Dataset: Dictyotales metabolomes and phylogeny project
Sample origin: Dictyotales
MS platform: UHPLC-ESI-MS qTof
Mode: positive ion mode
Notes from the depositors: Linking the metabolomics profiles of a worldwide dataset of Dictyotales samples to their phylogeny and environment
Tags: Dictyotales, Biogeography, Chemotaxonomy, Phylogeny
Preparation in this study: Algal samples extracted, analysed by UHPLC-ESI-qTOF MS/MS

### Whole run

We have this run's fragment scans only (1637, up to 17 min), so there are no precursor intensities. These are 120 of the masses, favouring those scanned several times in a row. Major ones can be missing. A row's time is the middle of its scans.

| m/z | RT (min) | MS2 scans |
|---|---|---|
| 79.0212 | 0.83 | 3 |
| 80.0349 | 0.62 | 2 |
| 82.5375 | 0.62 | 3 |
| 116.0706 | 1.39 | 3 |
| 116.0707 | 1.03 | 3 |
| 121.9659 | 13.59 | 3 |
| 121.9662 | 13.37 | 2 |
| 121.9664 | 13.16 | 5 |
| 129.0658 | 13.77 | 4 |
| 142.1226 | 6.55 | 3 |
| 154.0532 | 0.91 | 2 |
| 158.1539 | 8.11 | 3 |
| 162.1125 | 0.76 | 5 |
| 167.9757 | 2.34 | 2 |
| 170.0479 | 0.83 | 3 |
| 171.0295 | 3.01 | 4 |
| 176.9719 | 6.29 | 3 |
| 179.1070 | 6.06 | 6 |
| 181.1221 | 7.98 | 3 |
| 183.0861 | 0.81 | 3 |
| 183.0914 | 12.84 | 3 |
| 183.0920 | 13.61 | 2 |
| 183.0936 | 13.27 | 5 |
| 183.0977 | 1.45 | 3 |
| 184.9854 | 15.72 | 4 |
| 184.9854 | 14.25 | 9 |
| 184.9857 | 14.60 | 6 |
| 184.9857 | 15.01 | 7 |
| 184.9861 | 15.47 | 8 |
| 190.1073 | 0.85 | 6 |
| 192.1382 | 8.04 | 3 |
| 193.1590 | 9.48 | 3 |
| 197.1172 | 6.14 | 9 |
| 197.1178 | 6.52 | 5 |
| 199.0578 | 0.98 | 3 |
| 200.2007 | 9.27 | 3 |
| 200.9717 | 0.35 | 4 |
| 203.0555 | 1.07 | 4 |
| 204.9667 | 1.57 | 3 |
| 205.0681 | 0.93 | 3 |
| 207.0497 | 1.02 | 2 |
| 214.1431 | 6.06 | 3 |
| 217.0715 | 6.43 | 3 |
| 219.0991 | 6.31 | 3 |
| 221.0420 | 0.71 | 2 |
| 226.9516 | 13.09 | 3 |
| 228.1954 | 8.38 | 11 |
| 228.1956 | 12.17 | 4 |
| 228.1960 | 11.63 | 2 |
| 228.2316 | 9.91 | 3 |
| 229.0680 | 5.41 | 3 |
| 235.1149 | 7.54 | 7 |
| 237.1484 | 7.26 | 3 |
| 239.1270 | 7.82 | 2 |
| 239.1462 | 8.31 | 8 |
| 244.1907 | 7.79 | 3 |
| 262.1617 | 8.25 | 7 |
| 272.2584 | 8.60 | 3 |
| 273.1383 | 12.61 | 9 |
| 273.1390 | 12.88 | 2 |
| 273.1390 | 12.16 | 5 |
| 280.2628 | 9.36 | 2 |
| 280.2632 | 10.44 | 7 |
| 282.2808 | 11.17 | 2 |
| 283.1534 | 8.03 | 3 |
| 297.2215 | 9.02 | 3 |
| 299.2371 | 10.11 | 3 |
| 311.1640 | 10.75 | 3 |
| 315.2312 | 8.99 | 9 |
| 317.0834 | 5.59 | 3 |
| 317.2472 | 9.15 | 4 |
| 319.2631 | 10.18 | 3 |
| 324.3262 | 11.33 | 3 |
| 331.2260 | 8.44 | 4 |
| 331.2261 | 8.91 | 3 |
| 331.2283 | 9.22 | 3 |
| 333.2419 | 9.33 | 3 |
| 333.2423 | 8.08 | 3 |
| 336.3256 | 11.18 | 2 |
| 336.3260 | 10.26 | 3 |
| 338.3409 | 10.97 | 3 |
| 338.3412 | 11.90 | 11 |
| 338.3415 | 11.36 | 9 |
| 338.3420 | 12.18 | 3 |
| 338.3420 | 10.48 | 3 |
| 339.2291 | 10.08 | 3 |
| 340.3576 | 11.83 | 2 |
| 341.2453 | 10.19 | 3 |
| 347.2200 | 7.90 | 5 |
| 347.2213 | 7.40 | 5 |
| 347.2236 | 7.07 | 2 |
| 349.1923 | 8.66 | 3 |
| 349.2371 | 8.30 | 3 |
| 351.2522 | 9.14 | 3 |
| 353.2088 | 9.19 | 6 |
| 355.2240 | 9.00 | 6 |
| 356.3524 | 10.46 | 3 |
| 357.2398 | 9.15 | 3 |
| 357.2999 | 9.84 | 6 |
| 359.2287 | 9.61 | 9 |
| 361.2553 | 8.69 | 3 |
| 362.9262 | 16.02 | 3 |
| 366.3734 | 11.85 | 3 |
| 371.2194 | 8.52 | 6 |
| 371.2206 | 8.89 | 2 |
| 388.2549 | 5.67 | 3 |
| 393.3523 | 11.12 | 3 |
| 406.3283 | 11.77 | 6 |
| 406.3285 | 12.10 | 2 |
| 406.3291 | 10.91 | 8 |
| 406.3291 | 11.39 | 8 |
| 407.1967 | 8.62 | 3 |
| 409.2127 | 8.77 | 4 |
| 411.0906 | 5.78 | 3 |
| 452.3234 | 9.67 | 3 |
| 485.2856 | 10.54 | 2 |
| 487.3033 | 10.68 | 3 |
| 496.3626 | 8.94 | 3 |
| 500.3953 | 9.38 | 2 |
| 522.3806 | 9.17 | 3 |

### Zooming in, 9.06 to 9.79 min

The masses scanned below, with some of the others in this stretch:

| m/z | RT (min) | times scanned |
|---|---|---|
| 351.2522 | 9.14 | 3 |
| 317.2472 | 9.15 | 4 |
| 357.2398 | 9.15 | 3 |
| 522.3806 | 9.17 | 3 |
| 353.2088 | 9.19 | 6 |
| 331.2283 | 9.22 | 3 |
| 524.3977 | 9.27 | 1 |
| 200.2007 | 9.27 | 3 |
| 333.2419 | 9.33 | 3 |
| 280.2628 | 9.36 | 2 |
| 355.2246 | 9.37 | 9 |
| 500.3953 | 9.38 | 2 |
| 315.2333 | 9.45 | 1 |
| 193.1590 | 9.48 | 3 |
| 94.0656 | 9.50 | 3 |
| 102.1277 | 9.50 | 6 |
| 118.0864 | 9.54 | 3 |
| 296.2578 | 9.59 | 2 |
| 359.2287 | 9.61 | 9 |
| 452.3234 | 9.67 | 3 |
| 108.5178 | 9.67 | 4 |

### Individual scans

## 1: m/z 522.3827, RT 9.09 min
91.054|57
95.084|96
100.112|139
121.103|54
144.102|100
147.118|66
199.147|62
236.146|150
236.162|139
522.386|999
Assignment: By mass alone: 100.112 C6H14N+, 91.054 C7H7+. Often a marker: 91.054 (benzyl or tropylium); isomers are possible.

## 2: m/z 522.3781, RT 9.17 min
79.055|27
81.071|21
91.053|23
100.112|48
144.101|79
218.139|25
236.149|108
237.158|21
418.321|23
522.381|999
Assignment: Level 3: LDGTS 20:4 | C30H51NO6 | [M+H]+.
Peak formulas, by exact mass: 522.381 C30H52NO6+ (precursor); 236.149 C10H22NO5+; 218.139 C10H20NO4+; 144.101 C7H14NO2+; 100.112 C6H14N+; 79.055 C6H7+

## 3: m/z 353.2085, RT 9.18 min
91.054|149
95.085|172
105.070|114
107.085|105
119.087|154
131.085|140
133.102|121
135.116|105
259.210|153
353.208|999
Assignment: Ion formula probably C21H30NaO3+.
Peak formulas, by exact mass: 353.208 C21H30NaO3+ (precursor); 135.116 C10H15+; 133.102 C10H13+; 131.085 C10H11+; 107.085 C8H11+; 105.070 C8H9+; 95.085 C7H11+; 91.054 C7H7+

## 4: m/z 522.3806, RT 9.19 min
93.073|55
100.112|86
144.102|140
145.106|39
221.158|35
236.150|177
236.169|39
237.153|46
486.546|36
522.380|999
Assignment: Fragments are those of a lyso-DGTS or lyso-DGTA betaine lipid. Mass fits LDGTS 20:4, C30H51NO6, as [M+H]+. Double-bond position and branching are not determined.
Peak formulas, by exact mass: 522.380 C30H52NO6+ (precursor); 236.150 C10H22NO5+; 144.102 C7H14NO2+; 100.112 C6H14N+

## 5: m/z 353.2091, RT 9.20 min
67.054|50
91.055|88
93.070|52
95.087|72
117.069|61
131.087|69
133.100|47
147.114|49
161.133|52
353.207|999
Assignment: Ion formula probably C21H30NaO3+. A better scan would help confirm this.
Candidates for C21H30O3 [M+Na]+, with the chance of each: 21-hydroxyprogesterone64-85-7, CC12CCC(=O)C=C1CCC1C2CCC2(C)C(C(=O)CO)CCC12, p=0.18; 6beta-hydroxyprogesterone, CC(=O)C1CCC2C3CC(O)C4=CC(=O)CCC4(C)C3CCC12C, p=0.04; something else, p=0.78
Peak formulas, by exact mass: 353.207 C21H30NaO3+ (precursor); 161.133 C12H17+ (C9H13NaO3 lost); 117.069 C9H9+; 93.070 C7H9+; 91.055 C7H7+; 67.054 C5H7+

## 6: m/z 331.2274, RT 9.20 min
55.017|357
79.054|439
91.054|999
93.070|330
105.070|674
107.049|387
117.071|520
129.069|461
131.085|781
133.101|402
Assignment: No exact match. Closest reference: 4-Androsten-11beta-ol-3,17-dione, CC12CC(O)C3C(CC=C4CC(=O)CCC43C)C1CCC2=O ([M+H]+ 303.1955), shifted by +28.0313 (+C2H4). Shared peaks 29, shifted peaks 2. Formula C21H30O3, [M+H]+. Treat the relationship as a lead only.
Peak formulas, by exact mass: 133.101 C10H13+ (C11H18O3 lost); 131.085 C10H11+; 129.069 C10H9+; 117.071 C9H9+; 107.049 C7H7O+; 105.070 C8H9+; 93.070 C7H9+; 91.054 C7H7+; 79.054 C6H7+; 55.017 C3H3O+

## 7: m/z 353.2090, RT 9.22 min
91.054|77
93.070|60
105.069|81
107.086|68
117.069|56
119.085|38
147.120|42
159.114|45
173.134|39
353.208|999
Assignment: Ion formula probably C21H30NaO3+.
Candidates for C21H30O3 [M+Na]+, with the chance of each: 21-hydroxyprogesterone64-85-7, CC12CCC(=O)C=C1CCC1C2CCC2(C)C(C(=O)CO)CCC12, p=0.10; 16alpha-hydroxyprogesterone, CC(=O)C1C(O)CC2C3CCC4=CC(=O)CCC4(C)C3CCC21C, p=0.03; something else, p=0.87
Peak formulas, by exact mass: 119.085 C9H11+; 117.069 C9H9+; 107.086 C8H11+; 105.069 C8H9+; 93.070 C7H9+; 91.054 C7H7+

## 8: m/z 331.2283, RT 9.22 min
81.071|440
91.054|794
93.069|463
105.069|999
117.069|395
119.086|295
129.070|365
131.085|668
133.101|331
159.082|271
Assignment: Likely formula C21H30O3 ([M+H]+, ion C21H31O3+).
Peak formulas, by exact mass: 133.101 C10H13+ (C11H18O3 lost); 131.085 C10H11+; 129.070 C10H9+; 119.086 C9H11+; 117.069 C9H9+; 105.069 C8H9+; 93.069 C7H9+; 91.054 C7H7+; 81.071 C6H9+

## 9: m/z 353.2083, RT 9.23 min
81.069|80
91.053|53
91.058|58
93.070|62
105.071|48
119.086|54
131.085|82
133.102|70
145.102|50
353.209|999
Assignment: Ion formula probably C21H30NaO3+.

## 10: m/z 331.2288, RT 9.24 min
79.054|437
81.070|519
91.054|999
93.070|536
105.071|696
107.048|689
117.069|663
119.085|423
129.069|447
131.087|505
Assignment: By mass alone: 129.069 C10H9+, 119.085 C9H11+, 117.069 C9H9+, 105.071 C8H9+, 93.070 C7H9+, 91.054 C7H7+, 81.070 C6H9+, 79.054 C6H7+. Often a marker: 91.054 (benzyl or tropylium); isomers are possible. Tentative formulas, best first: C18H35O3S+ 0.11.

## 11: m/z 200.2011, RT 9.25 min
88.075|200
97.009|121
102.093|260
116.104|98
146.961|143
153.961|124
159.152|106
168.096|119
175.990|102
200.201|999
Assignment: Ion formula probably C12H26NO+.

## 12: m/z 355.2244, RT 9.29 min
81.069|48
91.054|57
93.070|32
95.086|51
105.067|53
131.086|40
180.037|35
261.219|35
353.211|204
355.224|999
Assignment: By mass alone: 131.086 C10H11+, 95.086 C7H11+, 93.070 C7H9+, 91.054 C7H7+. Often a marker: 91.054 (benzyl or tropylium); isomers are possible.

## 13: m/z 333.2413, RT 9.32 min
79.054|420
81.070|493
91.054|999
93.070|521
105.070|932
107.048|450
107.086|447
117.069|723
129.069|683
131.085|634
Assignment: The ion is C21H33O3+.
Peak formulas, by exact mass: 131.085 C10H11+; 129.069 C10H9+; 117.069 C9H9+; 107.086 C8H11+; 105.070 C8H9+; 93.070 C7H9+; 91.054 C7H7+; 81.070 C6H9+; 79.054 C6H7+

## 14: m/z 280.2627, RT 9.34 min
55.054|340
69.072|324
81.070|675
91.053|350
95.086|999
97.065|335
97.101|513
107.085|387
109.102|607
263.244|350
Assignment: Tentatively the lipid FA 18:2 amide (C18H33NO, [M+H]+).

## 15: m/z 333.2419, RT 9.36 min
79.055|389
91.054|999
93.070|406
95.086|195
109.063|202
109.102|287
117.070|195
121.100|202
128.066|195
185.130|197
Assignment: The ion is C21H33O3+.
Peak formulas, by exact mass: 117.070 C9H9+; 95.086 C7H11+; 93.070 C7H9+; 91.054 C7H7+; 79.055 C6H7+

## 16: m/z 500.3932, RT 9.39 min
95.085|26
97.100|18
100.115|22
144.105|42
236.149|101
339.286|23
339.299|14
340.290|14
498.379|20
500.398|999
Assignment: By mass alone: 95.085 C7H11+.

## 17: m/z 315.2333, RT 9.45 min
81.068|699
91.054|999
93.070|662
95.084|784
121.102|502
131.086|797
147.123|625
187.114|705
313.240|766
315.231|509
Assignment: By mass alone: 131.086 C10H11+, 121.102 C9H13+, 93.070 C7H9+, 91.054 C7H7+. Often a marker: 91.054 (benzyl or tropylium); isomers are possible.

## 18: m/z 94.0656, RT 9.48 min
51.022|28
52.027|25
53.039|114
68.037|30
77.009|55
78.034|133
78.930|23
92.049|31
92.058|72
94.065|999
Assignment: The ion is C6H8N+.
Peak formulas, by exact mass: 78.034 C5H4N+ (CH4 lost); 53.039 C4H5+ (C2H3N lost); 51.022 C4H3+ (C2H5N lost)

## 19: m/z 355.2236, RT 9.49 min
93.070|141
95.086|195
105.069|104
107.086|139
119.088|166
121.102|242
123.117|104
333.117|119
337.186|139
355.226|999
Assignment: Ion formula probably C21H32NaO3+.

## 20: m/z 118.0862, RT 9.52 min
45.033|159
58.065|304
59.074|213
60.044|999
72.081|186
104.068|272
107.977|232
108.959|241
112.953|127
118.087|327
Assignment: The ion is C5H12NO2+.
Peak formulas, by exact mass: 118.087 C5H12NO2+ (precursor); 72.081 C4H10N+ (CH2O2 lost); 60.044 C2H6NO+ (C3H6O lost); 58.065 C3H8N+ (C2H4O2 lost); 45.033 C2H5O+ (C3H7NO lost)

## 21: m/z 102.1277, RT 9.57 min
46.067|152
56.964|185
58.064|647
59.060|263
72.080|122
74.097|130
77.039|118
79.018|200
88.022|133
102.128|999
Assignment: [M+H]+ of C6H15N; best candidate, uncertain: Triethylamine, CCN(CC)CC.

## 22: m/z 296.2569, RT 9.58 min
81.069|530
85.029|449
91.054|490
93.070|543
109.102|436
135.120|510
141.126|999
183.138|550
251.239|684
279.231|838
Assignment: Ion formula probably C18H34NO2+.

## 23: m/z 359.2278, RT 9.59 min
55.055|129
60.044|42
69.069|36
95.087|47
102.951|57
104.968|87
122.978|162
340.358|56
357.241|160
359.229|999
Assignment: By mass alone: 69.069 C5H9+, 60.044 C2H6NO+, 55.055 C4H7+.

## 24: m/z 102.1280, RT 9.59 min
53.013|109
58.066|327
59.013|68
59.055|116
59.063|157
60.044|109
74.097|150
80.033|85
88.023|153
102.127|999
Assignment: Ion formula probably C6H16N+.

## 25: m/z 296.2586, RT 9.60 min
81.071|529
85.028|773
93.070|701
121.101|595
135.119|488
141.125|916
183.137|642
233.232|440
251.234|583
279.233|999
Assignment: The ion is C18H34NO2+.

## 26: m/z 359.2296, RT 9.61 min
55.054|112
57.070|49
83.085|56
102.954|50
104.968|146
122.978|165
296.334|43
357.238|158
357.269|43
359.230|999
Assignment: By mass alone: 83.085 C6H11+, 57.070 C4H9+, 55.054 C4H7+.

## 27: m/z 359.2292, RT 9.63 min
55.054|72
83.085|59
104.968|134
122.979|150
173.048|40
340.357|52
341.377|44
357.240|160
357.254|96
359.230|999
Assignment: By mass alone: 83.085 C6H11+, 55.054 C4H7+.

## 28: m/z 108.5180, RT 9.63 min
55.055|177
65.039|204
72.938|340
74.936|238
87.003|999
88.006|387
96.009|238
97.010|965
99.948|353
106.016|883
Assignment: Unassigned.

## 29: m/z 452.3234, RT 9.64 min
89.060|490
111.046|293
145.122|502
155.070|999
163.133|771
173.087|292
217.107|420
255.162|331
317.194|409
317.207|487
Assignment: [M+NH4]+ of C22H42O8; best candidate, uncertain: Bis[2-(2-butoxyethoxy)ethyl] hexandioate, CCCCOCCOCCOC(=O)CCCCC(=O)OCCOCCOCCCC. A better scan would help confirm this.
Candidates for C22H42O8 [M+NH4]+, with the chance of each: Bis[2-(2-butoxyethoxy)ethyl] hexandioate, CCCCOCCOCCOC(=O)CCCCC(=O)OCCOCCOCCCC, p=0.70; something else, p=0.30
Peak formulas, by exact mass: 217.107 C10H17O5+; 163.133 C8H19O3+; 155.070 C8H11O3+; 145.122 C8H17O2+; 89.060 C4H9O2+

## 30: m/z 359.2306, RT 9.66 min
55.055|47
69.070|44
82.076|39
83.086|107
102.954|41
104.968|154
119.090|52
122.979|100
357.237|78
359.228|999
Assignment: By mass alone: 83.086 C6H11+, 69.070 C5H9+, 55.055 C4H7+.

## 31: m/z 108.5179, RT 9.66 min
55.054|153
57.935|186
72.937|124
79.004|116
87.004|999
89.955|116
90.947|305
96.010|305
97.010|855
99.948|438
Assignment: No confident match or formula.

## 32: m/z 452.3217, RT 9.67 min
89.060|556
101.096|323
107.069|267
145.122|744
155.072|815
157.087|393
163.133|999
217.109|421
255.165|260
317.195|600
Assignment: The ion is C22H46NO8+.
Peak formulas, by exact mass: 217.109 C13H15NO2+•; 163.133 C8H19O3+; 157.087 C8H13O3+; 145.122 C8H17O2+; 107.069 C4H11O3+; 101.096 C6H13O+; 89.060 C4H9O2+

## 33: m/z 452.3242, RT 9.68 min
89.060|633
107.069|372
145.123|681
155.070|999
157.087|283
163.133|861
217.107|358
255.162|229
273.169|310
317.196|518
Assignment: [M+NH4]+ of C22H42O8; probably Bis[2-(2-butoxyethoxy)ethyl] hexandioate, CCCCOCCOCCOC(=O)CCCCC(=O)OCCOCCOCCCC or a near isomer.
Candidates for C22H42O8 [M+NH4]+, with the chance of each: Bis[2-(2-butoxyethoxy)ethyl] hexandioate, CCCCOCCOCCOC(=O)CCCCC(=O)OCCOCCOCCCC, p=0.23; bis[2-(2-butoxyethoxy)ethyl] 2-propylpropanedioate, CCCCOCCOCCOC(=O)C(CCC)C(=O)OCCOCCOCCCC, p=0.04; bis[2-(2-butoxyethoxy)ethyl] 3-methylpentanedioate, CCCCOCCOCCOC(=O)CC(C)CC(=O)OCCOCCOCCCC, p=0.04; something else, p=0.69
Peak formulas, by exact mass: 217.107 C10H17O5+; 163.133 C8H19O3+; 155.070 C8H11O3+; 145.123 C8H17O2+; 107.069 C4H11O3+; 89.060 C4H9O2+

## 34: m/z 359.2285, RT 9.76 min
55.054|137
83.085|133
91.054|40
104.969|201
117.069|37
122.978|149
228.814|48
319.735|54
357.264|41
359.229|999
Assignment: Ion formula probably C16H31N4O5+. The call may need more than this one scan.

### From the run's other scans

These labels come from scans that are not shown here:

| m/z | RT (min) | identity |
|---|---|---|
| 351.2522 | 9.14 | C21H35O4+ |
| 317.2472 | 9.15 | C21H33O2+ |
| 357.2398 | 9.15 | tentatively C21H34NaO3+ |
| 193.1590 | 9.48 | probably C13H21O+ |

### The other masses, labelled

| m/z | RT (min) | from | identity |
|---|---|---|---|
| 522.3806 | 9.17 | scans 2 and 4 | LDGTS 20:4, C30H51NO6 [M+H]+ |
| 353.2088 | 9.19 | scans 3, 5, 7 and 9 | tentatively C21H30NaO3+ |
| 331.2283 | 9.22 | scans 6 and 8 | probably C21H30O3 [M+H]+ |
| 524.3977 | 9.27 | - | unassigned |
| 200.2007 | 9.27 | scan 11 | tentatively C12H26NO+ |
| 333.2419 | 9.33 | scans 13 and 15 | C21H33O3+ |
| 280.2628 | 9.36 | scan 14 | tentatively FA 18:2 amide, C18H33NO [M+H]+ |
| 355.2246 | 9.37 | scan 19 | tentatively C21H32NaO3+ |
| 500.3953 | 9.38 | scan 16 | unassigned |
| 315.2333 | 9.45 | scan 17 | unassigned |
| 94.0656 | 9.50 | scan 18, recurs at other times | C6H8N+ (perhaps background, or a peak's tail) |
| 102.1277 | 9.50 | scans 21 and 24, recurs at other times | tentatively Triethylamine, C6H15N [M+H]+, usually a lab contaminant (perhaps background, or a peak's tail) |
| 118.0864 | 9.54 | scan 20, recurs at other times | C5H12NO2+ (perhaps background, or a peak's tail) |
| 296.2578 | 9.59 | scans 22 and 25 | tentatively C18H34NO2+ |
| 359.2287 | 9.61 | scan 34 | tentatively C16H31N4O5+ |
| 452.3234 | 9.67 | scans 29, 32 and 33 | likely Bis[2-(2-butoxyethoxy)ethyl] hexandioate or an isomer, C22H42O8 [M+NH4]+, usually a lab contaminant |
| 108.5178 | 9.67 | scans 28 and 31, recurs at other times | unassigned (perhaps background, or a peak's tail) |